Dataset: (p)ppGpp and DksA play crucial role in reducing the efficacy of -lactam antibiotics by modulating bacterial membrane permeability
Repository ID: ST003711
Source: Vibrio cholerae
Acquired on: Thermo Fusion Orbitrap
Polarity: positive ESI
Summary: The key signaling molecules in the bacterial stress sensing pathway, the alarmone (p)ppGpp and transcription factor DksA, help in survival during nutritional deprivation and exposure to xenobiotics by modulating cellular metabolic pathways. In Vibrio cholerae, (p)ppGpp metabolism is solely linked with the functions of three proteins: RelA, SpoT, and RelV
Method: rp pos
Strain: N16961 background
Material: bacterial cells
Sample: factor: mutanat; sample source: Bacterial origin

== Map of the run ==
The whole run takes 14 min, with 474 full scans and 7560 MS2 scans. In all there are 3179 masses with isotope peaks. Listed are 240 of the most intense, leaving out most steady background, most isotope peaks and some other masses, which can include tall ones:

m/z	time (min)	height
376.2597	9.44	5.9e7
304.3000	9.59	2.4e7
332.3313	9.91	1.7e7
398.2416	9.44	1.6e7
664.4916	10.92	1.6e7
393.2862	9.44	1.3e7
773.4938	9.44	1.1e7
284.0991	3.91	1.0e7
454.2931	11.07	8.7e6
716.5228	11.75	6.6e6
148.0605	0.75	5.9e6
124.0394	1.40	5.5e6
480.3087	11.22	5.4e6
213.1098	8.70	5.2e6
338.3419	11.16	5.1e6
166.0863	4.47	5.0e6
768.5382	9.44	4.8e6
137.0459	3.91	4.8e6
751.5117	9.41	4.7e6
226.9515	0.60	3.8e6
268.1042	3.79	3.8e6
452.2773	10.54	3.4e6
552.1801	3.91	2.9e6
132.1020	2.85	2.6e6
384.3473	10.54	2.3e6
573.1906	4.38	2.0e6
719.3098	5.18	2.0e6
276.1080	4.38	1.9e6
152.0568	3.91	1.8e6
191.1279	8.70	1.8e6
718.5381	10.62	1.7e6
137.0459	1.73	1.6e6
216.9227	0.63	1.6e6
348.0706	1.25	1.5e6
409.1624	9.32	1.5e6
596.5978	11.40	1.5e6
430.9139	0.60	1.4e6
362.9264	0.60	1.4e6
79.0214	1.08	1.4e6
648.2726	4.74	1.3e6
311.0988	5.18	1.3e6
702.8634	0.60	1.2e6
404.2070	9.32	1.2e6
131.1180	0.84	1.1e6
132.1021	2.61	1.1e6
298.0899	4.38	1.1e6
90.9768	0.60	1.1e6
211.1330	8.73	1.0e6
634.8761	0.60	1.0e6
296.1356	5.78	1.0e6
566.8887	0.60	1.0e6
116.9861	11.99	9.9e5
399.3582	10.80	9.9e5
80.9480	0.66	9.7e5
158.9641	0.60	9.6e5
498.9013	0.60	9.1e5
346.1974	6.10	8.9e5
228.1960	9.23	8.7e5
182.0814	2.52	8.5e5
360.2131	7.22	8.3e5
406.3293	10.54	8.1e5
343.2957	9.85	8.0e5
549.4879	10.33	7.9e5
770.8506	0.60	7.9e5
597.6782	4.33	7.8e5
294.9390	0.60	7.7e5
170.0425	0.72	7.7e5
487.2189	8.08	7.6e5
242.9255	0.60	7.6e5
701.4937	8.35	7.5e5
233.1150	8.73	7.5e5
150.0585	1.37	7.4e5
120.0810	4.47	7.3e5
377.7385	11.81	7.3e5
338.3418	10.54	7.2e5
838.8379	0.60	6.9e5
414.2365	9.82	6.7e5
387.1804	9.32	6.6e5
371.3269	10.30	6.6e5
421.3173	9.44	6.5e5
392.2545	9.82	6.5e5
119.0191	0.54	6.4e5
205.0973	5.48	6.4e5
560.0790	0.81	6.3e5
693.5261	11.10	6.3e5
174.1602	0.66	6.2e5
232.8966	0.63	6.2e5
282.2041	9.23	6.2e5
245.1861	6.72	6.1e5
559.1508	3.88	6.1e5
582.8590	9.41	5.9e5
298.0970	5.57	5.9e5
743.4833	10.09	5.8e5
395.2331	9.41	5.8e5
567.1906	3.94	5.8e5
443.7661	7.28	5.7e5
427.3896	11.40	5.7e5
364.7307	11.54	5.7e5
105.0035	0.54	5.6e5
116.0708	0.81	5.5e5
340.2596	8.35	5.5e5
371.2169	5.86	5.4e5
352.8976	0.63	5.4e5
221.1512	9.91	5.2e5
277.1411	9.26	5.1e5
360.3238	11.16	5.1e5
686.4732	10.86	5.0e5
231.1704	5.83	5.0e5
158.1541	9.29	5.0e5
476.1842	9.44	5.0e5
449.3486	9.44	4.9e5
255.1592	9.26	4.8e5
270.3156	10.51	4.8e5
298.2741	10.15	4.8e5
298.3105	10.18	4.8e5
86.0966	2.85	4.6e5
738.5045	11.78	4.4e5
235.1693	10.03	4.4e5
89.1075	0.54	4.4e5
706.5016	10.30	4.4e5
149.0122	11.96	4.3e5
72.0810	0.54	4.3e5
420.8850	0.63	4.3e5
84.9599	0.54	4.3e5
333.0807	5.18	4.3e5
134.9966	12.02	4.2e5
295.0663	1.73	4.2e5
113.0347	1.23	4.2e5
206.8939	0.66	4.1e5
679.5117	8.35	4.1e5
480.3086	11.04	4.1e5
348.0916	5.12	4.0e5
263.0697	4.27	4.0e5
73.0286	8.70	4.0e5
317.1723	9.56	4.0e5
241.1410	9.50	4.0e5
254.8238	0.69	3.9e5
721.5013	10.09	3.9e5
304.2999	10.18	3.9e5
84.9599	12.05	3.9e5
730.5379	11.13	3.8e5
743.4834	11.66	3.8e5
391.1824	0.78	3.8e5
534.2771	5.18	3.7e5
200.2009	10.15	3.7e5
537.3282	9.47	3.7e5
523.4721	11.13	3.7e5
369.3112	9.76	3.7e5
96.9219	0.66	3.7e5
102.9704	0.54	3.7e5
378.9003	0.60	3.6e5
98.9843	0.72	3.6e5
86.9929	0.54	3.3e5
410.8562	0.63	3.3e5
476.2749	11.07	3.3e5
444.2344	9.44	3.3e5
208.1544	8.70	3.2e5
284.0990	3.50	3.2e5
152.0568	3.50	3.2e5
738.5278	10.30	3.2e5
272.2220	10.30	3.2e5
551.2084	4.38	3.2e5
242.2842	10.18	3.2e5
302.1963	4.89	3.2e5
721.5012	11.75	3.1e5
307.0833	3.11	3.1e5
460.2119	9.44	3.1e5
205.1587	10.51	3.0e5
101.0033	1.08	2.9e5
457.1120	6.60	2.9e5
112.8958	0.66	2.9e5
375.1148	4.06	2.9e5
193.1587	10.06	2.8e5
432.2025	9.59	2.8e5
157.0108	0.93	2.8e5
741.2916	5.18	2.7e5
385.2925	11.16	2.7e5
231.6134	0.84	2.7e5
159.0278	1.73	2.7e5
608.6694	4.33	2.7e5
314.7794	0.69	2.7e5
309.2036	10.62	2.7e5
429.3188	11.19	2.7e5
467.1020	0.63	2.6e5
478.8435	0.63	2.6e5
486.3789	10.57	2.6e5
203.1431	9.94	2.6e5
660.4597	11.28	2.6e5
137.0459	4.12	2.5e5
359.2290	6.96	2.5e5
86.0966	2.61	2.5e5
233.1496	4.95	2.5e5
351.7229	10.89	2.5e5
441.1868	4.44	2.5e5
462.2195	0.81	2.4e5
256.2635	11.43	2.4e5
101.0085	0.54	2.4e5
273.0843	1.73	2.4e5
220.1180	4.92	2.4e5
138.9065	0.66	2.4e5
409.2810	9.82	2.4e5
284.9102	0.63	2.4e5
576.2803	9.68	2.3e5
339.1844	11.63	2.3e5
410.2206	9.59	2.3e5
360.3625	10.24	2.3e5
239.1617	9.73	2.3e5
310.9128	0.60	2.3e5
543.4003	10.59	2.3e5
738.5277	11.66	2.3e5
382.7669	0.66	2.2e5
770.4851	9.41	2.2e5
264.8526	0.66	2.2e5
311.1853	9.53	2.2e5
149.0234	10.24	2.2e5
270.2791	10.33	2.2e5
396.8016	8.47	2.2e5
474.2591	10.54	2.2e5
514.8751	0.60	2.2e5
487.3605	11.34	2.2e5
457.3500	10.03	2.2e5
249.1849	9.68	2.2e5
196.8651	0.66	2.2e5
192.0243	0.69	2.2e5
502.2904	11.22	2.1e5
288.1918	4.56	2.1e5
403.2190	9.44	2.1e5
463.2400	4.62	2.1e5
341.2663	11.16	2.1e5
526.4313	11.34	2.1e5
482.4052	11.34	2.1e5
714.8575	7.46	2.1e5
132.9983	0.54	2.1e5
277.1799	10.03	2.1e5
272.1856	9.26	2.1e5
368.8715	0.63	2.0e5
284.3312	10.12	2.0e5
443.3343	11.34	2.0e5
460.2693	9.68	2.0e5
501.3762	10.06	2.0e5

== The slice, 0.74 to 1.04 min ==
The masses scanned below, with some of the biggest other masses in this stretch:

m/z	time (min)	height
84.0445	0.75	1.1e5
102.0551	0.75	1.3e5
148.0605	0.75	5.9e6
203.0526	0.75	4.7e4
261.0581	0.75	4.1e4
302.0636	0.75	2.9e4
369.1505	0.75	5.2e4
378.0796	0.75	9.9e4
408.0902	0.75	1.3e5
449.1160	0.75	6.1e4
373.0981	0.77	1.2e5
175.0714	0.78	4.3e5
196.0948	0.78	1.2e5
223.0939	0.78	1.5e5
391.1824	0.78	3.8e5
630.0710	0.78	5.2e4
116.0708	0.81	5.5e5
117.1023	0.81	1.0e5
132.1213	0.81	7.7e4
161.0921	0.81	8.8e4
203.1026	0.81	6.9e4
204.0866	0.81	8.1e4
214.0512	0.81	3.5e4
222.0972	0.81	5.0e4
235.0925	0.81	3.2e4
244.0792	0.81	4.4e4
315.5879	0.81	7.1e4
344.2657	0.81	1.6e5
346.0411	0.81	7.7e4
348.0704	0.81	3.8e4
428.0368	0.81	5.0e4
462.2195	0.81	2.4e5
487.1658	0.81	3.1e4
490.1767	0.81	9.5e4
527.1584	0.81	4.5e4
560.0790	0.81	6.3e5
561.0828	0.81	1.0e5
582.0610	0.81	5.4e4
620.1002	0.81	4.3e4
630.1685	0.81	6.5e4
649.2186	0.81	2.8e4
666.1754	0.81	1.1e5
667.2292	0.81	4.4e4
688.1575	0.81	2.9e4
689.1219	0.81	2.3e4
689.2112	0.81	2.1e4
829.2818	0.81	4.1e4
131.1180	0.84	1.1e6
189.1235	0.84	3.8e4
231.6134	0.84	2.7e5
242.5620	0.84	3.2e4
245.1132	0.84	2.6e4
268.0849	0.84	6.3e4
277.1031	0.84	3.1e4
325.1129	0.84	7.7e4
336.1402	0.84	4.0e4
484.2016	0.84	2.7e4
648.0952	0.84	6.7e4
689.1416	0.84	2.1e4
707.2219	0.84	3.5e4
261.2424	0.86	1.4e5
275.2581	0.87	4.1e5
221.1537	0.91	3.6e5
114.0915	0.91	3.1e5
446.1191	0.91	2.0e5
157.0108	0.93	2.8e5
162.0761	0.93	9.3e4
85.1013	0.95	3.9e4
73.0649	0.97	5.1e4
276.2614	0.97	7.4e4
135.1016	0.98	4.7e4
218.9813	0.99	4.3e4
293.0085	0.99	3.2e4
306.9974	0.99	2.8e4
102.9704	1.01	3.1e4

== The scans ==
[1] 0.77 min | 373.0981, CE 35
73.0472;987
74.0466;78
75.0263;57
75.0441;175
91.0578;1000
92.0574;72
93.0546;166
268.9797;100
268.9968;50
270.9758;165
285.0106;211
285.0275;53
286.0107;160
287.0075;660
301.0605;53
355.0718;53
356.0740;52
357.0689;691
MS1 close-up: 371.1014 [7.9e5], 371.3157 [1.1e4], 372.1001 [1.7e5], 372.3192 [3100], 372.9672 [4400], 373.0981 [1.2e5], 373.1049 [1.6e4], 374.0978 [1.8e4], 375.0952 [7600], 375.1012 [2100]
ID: Reads as siloxane background ion. (p = 0.95)

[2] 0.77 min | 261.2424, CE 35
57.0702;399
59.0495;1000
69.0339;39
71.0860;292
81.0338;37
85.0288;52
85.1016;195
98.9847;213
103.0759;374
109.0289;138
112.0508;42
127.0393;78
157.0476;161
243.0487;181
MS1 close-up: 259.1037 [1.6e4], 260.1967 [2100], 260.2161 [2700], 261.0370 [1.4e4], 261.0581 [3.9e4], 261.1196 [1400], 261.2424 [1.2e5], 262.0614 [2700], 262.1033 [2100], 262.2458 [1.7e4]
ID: [M+H]+ of C15H32O3; a weak lead is 1-[2-(2-methoxyethoxy)ethoxy]decane, CCCCCCCCCCOCCOCCOC or something close to it. (p = 0.62). Likely class: Organooxygen compounds.
Assigned peaks: 57.0702 = C4H9+ | 59.0495 = C3H7O+ | 71.0860 = C5H11+ | 85.1016 = C6H13+ | 103.0759 = C5H11O2+

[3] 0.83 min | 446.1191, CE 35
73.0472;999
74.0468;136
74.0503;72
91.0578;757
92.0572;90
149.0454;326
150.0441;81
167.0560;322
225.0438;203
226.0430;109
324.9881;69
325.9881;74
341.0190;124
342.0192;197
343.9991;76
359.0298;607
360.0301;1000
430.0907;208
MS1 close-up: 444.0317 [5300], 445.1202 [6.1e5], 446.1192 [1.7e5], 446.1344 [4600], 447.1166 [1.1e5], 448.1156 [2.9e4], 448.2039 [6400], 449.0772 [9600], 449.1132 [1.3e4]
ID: Reads as siloxane background ion. (p = 0.95)

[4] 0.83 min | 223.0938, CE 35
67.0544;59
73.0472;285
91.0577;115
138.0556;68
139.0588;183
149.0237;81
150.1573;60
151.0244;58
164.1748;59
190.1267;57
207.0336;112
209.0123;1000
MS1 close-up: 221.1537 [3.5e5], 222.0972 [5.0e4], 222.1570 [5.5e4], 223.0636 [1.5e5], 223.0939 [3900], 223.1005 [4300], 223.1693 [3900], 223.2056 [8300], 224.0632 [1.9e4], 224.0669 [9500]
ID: Best ion formula, uncertain: C8H11N6O2+. Another ion of the same compound would help confirm this. Much of the strong signal is not assigned to this ion. The spectrum may be mixed.

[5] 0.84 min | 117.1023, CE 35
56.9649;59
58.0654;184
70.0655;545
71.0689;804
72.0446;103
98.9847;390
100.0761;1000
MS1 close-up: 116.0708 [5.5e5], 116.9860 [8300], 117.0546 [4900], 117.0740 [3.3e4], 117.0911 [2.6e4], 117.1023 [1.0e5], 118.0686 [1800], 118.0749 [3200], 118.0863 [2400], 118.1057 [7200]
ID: Tentatively N-monoacetylalkane-alpha,omega-diamine, CC(=O)NCCCN (C5H12N2O, [M+H]+). (p = 0.68). Likely class: Carboxylic acids and derivatives.
Candidates for C5H12N2O [M+H]+, with the chance of each: 0.68 N-monoacetylalkane-alpha,omega-diamine, CC(=O)NCCCN | 0.32 something else
Assigned peaks: 58.0654 = C3H8N+ | 70.0655 = C4H8N+ | 72.0446 = C3H6NO+ | 100.0761 = C5H10NO+

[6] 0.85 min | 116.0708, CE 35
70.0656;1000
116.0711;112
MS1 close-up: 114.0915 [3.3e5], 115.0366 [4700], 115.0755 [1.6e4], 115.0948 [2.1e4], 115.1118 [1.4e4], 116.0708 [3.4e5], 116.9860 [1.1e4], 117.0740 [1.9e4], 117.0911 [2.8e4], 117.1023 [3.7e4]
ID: Likely formula C5H9NO2 ([M+H]+, ion C5H10NO2+). (p = 0.88).
Candidates for C5H9NO2 [M+H]+, with the chance of each: 0.41 Proline, O=C(O)C1CCCN1 | 0.59 something else
Assigned peaks: 70.0656 = C4H8N+ | 116.0711 = C5H10NO2+ precursor

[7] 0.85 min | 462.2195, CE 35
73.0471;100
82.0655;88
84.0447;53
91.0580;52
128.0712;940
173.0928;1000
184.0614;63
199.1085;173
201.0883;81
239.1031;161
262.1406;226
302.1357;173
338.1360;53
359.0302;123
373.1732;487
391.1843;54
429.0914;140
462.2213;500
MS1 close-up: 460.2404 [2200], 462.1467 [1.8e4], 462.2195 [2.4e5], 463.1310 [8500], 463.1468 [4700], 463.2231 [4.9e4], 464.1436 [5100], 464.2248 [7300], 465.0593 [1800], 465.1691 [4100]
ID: [M+H]+ of C18H31N5O9; a weak lead is Ala-gamma-Glu-meso-Dap-Ala, CC(N)C(=O)NC(CCC(=O)NC(CCCC(N)C(=O)O)C(=O)NC(C)C(=O)O)C(=O)O or something close to it. (p = 0.68). Likely class: Carboxylic acids and derivatives.
Assigned peaks: 82.0655 = C5H8N+ | 84.0447 = C4H6NO+ | 128.0712 = C6H10NO2+ | 173.0928 = C7H13N2O3+ | 184.0614 = C8H10NO4+ | 199.1085 = C9H15N2O3+ | 201.0883 = C8H13N2O4+ | 239.1031 = C11H15N2O4+ | 262.1406 = C10H20N3O5+ | 302.1357 = C12H20N3O6+ | 338.1360 = C15H20N3O6+ | 373.1732 = C15H25N4O7+ | 391.1843 = C15H27N4O8+ | 462.2213 = C18H32N5O9+ precursor

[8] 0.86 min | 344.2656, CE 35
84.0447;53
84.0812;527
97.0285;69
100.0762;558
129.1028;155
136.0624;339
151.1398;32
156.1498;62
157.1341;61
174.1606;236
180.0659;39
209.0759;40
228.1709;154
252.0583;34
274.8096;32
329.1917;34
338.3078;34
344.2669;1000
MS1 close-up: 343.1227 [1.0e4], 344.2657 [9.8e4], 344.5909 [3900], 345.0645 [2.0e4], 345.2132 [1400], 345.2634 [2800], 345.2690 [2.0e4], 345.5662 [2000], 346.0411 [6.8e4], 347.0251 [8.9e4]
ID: Tentative formulas, best first: C16H34N5O3+, score 0.80. If right, neutral C16H33N5O3, [M+H]+. Assuming C16H34N5O3+: fragments: 228.1709 C11H22N3O2+, 180.0659 C9H10NO3+, 174.1606 C8H20N3O+, 157.1341 C8H17N2O+, 156.1498 C8H18N3+, 136.0624 C5H6N5+, 129.1028 C6H13N2O+, 100.0762 C5H10NO+, 97.0285 C5H5O2+, 84.0812 C5H10N+, 84.0447 C4H6NO+. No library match.

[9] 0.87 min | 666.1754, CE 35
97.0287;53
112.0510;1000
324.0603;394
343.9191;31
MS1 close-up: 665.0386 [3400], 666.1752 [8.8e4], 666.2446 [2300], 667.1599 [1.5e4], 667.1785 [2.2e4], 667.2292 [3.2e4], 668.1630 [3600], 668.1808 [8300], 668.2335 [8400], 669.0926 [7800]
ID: Fragments with one fitting formula: 112.0510 C4H6N3O+, 97.0287 C5H5O2+. Tentative formulas, best first: C32H32N3O11S+, score 0.19. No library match.

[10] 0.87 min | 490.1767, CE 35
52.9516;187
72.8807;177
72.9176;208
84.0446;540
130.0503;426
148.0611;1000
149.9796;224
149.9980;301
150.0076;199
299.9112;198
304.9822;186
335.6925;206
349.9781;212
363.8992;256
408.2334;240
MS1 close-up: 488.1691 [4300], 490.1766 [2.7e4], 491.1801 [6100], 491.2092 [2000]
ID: Fragments with one fitting formula: 148.0611 C5H10NO4+, 130.0503 C5H8NO3+, 84.0446 C4H6NO+. Commonly read as 84.0446 (glutamate or glutamine fragment), though other structures fit. No formula scored well. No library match.

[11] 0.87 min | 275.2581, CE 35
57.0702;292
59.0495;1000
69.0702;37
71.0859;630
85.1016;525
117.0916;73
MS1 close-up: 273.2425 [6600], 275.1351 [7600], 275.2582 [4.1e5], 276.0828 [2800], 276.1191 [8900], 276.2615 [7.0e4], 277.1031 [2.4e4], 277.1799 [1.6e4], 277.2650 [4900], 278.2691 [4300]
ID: Likely formula C16H34O3 ([M+H]+, ion C16H35O3+). (p = 0.99).
Candidates for C16H34O3 [M+H]+, with the chance of each: 0.11 1-(1-decoxypropan-2-yloxy)propan-2-ol, CCCCCCCCCCOCC(C)OCC(C)O | 0.08 CC(C)CCCC(C)CCOCC(C)OCC(C)O (in silico) | 0.81 something else
Assigned peaks: 57.0702 = C4H9+ | 59.0495 = C3H7O+ | 71.0859 = C5H11+ | 85.1016 = C6H13+ | 117.0916 = C6H13O2+

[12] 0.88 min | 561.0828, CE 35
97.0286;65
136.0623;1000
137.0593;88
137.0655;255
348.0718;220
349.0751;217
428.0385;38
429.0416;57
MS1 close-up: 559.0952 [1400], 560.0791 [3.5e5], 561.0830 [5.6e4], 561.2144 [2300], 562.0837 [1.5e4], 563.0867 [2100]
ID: [M+H]+ of C15H23N5O14P2: Adenosine 5'-diphosphoribose, Nc1ncnc2c1ncn2C1OC(COP(=O)(O)OP(=O)(O)OCC(O)C(O)C(O)C=O)C(O)C1O, or an isomer much like it. What was isolated is the M+1 isotope of that ion. (p = 0.93)

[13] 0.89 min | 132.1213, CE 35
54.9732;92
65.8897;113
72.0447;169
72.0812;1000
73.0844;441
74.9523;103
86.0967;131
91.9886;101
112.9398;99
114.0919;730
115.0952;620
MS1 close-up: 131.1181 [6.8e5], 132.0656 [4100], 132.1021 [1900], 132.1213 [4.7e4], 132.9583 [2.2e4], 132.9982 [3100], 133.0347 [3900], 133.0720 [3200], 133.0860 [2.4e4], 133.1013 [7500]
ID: N-acetylputrescine, CC(=O)NCCCCN; C6H14N2O, [M+H]+. No standard was run. (p = 0.93) Likely class: Carboximidic acids and derivatives. What was isolated is the M+1 isotope of that ion.

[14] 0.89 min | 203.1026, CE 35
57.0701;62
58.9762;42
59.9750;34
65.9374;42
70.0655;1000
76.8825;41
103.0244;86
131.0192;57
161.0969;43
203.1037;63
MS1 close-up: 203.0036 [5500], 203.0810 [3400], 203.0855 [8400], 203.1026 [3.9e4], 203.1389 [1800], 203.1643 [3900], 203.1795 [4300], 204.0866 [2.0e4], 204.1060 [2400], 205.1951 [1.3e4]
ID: Likely formula C8H14N2O4 ([M+H]+, ion C8H15N2O4+). (p = 0.72). Likely class: Carboxylic acids and derivatives.
Assigned peaks: 57.0701 = C4H9+ | 70.0655 = C4H8N+ | 203.1037 = C8H15N2O4+ precursor

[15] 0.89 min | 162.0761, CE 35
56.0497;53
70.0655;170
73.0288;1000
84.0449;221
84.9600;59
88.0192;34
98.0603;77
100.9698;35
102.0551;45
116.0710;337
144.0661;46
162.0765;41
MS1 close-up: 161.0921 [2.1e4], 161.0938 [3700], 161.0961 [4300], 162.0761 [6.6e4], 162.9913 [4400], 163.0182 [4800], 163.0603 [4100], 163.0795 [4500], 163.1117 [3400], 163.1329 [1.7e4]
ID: Ion formula C6H12NO4+; adduct and structure open. (p = 0.99).
Assigned peaks: 56.0497 = C3H6N+ | 70.0655 = C4H8N+ | 73.0288 = C3H5O2+ | 84.0449 = C4H6NO+ | 98.0603 = C5H8NO+ | 102.0551 = C4H8NO2+ | 116.0710 = C5H10NO2+ | 144.0661 = C6H10NO3+ | 162.0765 = C6H12NO4+ precursor

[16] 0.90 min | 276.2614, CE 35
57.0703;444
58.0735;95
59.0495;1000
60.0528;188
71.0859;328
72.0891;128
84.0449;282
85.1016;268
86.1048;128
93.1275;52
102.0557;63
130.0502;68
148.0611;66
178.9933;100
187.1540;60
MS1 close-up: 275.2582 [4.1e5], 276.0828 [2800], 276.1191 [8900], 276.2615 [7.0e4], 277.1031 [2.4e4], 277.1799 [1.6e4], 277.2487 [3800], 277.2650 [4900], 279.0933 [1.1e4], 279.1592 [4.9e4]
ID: Likely formula C16H34O3 ([M+H]+, ion C16H35O3+). What was isolated is the M+1 isotope of that ion. (p = 0.92)

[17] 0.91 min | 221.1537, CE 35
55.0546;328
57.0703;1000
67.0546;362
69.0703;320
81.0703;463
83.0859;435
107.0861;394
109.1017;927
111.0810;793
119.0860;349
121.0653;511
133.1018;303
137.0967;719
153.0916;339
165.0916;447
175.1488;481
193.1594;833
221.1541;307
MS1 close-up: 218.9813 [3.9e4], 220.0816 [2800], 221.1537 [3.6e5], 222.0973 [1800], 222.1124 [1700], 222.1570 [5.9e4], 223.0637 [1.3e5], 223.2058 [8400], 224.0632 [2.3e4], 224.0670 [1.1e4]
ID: Ion formula C14H21O2+; adduct and structure open. (p = 1.00).
Assigned peaks: 55.0546 = C4H7+ | 57.0703 = C4H9+ | 67.0546 = C5H7+ | 69.0703 = C5H9+ | 81.0703 = C6H9+ | 83.0859 = C6H11+ | 107.0861 = C8H11+ | 109.1017 = C8H13+ | 111.0810 = C7H11O+ | 119.0860 = C9H11+ | 121.0653 = C8H9O+ | 133.1018 = C10H13+ | 137.0967 = C9H13O+ | 153.0916 = C9H13O2+ | 165.0916 = C10H13O2+ | 175.1488 = C13H19+ | 193.1594 = C13H21O+ | 221.1541 = C14H21O2+ precursor

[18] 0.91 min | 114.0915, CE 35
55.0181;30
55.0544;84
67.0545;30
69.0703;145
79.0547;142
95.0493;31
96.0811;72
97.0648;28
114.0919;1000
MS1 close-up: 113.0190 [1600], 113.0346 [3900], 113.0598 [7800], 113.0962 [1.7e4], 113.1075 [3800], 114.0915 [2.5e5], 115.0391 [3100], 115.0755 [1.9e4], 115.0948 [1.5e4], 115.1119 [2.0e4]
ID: Ion formula C6H12NO+; adduct and structure open. (p = 1.00).
Assigned peaks: 55.0181 = C3H3O+ | 55.0544 = C4H7+ | 67.0545 = C5H7+ | 69.0703 = C5H9+ | 79.0547 = C6H7+ | 96.0811 = C6H10N+ | 97.0648 = C6H9O+ | 114.0919 = C6H12NO+ precursor

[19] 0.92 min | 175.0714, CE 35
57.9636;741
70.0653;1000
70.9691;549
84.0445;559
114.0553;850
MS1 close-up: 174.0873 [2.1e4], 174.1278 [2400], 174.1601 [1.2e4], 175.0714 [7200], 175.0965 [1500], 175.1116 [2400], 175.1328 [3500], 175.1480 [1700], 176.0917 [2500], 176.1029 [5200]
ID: Ion formula C6H11N2O4+; adduct and structure open. (p = 0.96).
Assigned peaks: 70.0653 = C4H8N+ | 84.0445 = C4H6NO+ | 114.0553 = C5H8NO2+

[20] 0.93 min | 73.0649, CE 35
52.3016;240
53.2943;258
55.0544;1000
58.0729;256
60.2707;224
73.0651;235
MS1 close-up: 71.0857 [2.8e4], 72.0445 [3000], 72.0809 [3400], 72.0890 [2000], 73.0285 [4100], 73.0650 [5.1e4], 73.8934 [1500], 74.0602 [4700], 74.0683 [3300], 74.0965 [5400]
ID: Best ion formula, uncertain: C4H9O+. (p = 0.88).
Candidates for C4H8O [M+H]+, with the chance of each: 0.14 2-methylpropanal, CC(C)C=O | 0.08 Butanone, CCC(C)=O | 0.04 Butanal, CCCC=O | 0.74 something else
Assigned peaks: 55.0544 = C4H7+ | 73.0651 = C4H9O+ precursor

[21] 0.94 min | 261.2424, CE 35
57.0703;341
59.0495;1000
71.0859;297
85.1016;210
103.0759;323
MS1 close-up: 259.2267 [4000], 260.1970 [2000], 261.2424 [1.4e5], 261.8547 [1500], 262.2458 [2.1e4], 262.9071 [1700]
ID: Likely formula C15H32O3 ([M+H]+, ion C15H33O3+). (p = 0.97). Likely class: Organooxygen compounds.
Candidates for C15H32O3 [M+H]+, with the chance of each: 0.45 1-[2-(2-methoxyethoxy)ethoxy]decane, CCCCCCCCCCOCCOCCOC | 0.55 something else
Assigned peaks: 57.0703 = C4H9+ | 59.0495 = C3H7O+ | 71.0859 = C5H11+ | 85.1016 = C6H13+ | 103.0759 = C5H11O2+

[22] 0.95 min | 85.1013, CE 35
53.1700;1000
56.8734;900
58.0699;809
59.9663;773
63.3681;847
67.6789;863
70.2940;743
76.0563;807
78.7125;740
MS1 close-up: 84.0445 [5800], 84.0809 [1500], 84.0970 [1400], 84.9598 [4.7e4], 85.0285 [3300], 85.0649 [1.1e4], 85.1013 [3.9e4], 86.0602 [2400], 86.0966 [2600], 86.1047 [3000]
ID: Best ion formula, uncertain: C6H13+. Much of the strong signal is not assigned to this ion. The spectrum may be mixed.

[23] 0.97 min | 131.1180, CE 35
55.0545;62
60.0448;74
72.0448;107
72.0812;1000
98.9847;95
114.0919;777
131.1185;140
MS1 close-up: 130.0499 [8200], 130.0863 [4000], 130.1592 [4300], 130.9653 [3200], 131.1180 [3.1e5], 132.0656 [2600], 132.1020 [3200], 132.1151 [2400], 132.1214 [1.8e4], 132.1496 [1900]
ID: Neutral formula C6H14N2O ([M+H]+); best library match N-acetylputrescine, SMILES CC(=O)NCCCCN.
Assigned peaks: 55.0545 = C4H7+ | 60.0448 = C2H6NO+ | 72.0448 = C3H6NO+ | 72.0812 = C4H10N+ | 114.0919 = C6H12NO+ | 131.1185 = C6H15N2O+ precursor

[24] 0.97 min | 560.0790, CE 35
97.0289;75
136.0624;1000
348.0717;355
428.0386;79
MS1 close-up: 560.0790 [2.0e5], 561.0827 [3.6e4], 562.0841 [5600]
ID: [M+H]+ of C15H23N5O14P2: Adenosine 5'-diphosphoribose, Nc1ncnc2c1ncn2C1OC(COP(=O)(O)OP(=O)(O)OCC(O)C(O)C(O)C=O)C(O)C1O, or an isomer much like it. (p = 1.00).
Candidates for C15H23N5O14P2 [M+H]+, with the chance of each: 0.13 Adenosine 5'-diphosphoribose, Nc1ncnc2c1ncn2C1OC(COP(=O)(O)OP(=O)(O)OCC2OC(O)C(O)C2O)C(O)C1O | 0.87 something else
Assigned peaks: 97.0289 = C5H5O2+ | 136.0624 = C5H6N5+ | 428.0386 = C10H16N5O10P2+

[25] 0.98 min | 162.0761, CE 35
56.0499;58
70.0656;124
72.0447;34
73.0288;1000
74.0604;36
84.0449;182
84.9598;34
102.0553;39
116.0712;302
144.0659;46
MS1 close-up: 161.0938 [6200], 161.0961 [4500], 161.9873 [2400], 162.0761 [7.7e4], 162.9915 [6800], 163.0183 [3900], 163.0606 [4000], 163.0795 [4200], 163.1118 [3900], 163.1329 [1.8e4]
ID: Ion formula C6H12NO4+; adduct and structure open. (p = 0.99).
Assigned peaks: 56.0499 = C3H6N+ | 70.0656 = C4H8N+ | 73.0288 = C3H5O2+ | 84.0449 = C4H6NO+ | 116.0712 = C5H10NO2+ | 144.0659 = C6H10NO3+

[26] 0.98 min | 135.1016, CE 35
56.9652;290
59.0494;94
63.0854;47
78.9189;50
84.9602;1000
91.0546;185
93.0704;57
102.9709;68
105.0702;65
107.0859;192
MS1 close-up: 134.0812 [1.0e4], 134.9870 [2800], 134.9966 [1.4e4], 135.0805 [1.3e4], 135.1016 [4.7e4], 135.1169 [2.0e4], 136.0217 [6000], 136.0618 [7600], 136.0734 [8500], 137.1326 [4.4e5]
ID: Best ion formula, uncertain: C6H15O3+. Much of the strong signal is not assigned to this ion. The spectrum may be mixed.

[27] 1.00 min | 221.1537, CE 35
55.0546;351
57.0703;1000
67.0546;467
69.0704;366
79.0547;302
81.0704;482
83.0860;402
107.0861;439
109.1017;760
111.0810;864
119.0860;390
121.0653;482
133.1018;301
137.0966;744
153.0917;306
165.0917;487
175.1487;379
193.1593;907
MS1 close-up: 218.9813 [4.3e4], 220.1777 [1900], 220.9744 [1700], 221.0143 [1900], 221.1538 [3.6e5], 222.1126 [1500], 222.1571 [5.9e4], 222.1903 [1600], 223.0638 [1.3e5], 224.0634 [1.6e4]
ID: Ion formula C14H21O2+; adduct and structure open. (p = 1.00).
Assigned peaks: 55.0546 = C4H7+ | 57.0703 = C4H9+ | 67.0546 = C5H7+ | 69.0704 = C5H9+ | 79.0547 = C6H7+ | 81.0704 = C6H9+ | 83.0860 = C6H11+ | 107.0861 = C8H11+ | 109.1017 = C8H13+ | 111.0810 = C7H11O+ | 119.0860 = C9H11+ | 121.0653 = C8H9O+ | 133.1018 = C10H13+ | 137.0966 = C9H13O+ | 153.0917 = C9H13O2+ | 165.0917 = C10H13O2+ | 175.1487 = C13H19+ | 193.1593 = C13H21O+

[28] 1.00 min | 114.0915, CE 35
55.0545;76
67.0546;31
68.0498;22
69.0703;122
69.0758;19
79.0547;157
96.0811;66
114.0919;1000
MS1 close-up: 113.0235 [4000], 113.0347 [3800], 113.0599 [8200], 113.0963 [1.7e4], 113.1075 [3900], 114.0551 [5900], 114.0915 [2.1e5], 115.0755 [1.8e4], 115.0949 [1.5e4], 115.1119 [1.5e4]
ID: Ion formula C6H12NO+; adduct and structure open. (p = 1.00).
Assigned peaks: 55.0545 = C4H7+ | 67.0546 = C5H7+ | 68.0498 = C4H6N+ | 69.0703 = C5H9+ | 79.0547 = C6H7+ | 96.0811 = C6H10N+ | 114.0919 = C6H12NO+ precursor

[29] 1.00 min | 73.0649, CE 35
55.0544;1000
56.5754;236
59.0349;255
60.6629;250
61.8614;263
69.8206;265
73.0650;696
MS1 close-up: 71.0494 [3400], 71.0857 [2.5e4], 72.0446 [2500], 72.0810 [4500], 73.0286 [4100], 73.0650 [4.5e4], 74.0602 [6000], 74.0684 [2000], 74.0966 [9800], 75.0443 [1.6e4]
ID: Ion formula C4H9O+; adduct and structure open.

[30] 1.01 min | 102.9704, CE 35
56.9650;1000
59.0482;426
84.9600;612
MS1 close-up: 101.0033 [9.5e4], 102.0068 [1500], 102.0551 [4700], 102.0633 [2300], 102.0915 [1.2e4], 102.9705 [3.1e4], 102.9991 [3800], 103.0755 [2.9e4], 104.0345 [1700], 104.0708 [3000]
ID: Reads as inorganic or metal-containing ion. This scan alone may not settle the call. (p = 0.78) The spectrum may be mixed.

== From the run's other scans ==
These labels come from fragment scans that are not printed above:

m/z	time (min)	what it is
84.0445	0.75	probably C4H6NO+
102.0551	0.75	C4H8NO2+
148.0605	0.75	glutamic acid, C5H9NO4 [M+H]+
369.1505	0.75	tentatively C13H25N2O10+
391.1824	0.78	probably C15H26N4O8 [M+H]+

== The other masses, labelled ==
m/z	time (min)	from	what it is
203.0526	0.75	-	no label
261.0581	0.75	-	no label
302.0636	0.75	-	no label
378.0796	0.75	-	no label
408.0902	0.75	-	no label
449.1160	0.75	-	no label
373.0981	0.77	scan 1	probably a siloxane background ion
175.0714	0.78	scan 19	C6H11N2O4+
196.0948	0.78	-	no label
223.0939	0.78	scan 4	tentatively C8H11N6O2+ (the spectrum may be mixed)
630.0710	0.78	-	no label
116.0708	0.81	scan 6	probably C5H9NO2 [M+H]+
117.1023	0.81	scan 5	tentatively N-monoacetylalkane-alpha,omega-diamine, C5H12N2O [M+H]+
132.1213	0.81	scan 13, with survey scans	probably an isotope peak of 131.1180
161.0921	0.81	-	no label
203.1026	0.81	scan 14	probably C8H14N2O4 [M+H]+
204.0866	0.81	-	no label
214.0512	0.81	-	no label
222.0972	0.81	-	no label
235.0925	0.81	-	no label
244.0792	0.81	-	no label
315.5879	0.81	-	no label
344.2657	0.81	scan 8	no label
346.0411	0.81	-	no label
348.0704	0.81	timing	probably an in-source fragment of the molecule that gives 560.0790 (Adenosine 5'-diphosphoribose or an isomer)
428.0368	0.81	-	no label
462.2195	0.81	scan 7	tentatively Ala-gamma-Glu-meso-Dap-Ala or an isomer, C18H31N5O9 [M+H]+
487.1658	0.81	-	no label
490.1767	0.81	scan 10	no label
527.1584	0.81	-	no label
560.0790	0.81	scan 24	Adenosine 5'-diphosphoribose or an isomer, C15H23N5O14P2 [M+H]+
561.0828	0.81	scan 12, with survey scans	probably an isotope peak of 560.0790
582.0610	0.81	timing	probably [M+Na]+ of the molecule that gives 560.0790 (Adenosine 5'-diphosphoribose or an isomer)
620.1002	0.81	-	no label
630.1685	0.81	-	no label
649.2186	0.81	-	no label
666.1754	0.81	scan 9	no label
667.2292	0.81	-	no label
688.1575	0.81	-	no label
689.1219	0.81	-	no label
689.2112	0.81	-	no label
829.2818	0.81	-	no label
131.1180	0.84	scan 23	putatively N-acetylputrescine, C6H14N2O [M+H]+
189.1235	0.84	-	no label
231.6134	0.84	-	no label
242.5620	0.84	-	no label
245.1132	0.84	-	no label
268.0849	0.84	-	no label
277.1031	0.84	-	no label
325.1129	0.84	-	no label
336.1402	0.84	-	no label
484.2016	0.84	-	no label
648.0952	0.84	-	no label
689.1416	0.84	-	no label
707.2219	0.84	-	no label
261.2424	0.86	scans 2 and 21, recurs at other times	tentatively 1-[2-(2-methoxyethoxy)ethoxy]decane or an isomer, C15H32O3 [M+H]+, usually a lab contaminant (perhaps background, or a peak's tail)
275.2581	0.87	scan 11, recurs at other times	probably C16H34O3 [M+H]+ (perhaps background, or a peak's tail)
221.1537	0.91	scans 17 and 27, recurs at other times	C14H21O2+ (perhaps background, or a peak's tail)
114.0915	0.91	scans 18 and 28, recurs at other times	C6H12NO+ (perhaps background, or a peak's tail)
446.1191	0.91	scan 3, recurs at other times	probably a siloxane background ion (perhaps background, or a peak's tail)
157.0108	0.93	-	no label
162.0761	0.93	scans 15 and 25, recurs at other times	C6H12NO4+ (perhaps background, or a peak's tail)
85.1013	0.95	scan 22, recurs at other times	tentatively C6H13+ (the spectrum may be mixed) (perhaps background, or a peak's tail)
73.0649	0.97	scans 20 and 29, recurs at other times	tentatively C4H9O+ (perhaps background, or a peak's tail)
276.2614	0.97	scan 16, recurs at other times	perhaps an isotope peak of C16H35O3+ (perhaps background, or a peak's tail)
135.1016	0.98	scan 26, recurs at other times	tentatively C6H15O3+ (the spectrum may be mixed) (perhaps background, or a peak's tail)
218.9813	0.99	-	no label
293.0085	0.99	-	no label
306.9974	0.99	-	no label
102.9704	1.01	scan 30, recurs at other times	probably an inorganic or metal-containing ion (perhaps background, or a peak's tail)

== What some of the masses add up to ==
- At 0.81 min, 3 masses probably come from one molecule, Adenosine 5'-diphosphoribose or an isomer (C15H23N5O14P2): 560.0790 [M+H]+, 582.0610 [M+Na]+ and 348.0704 fragment.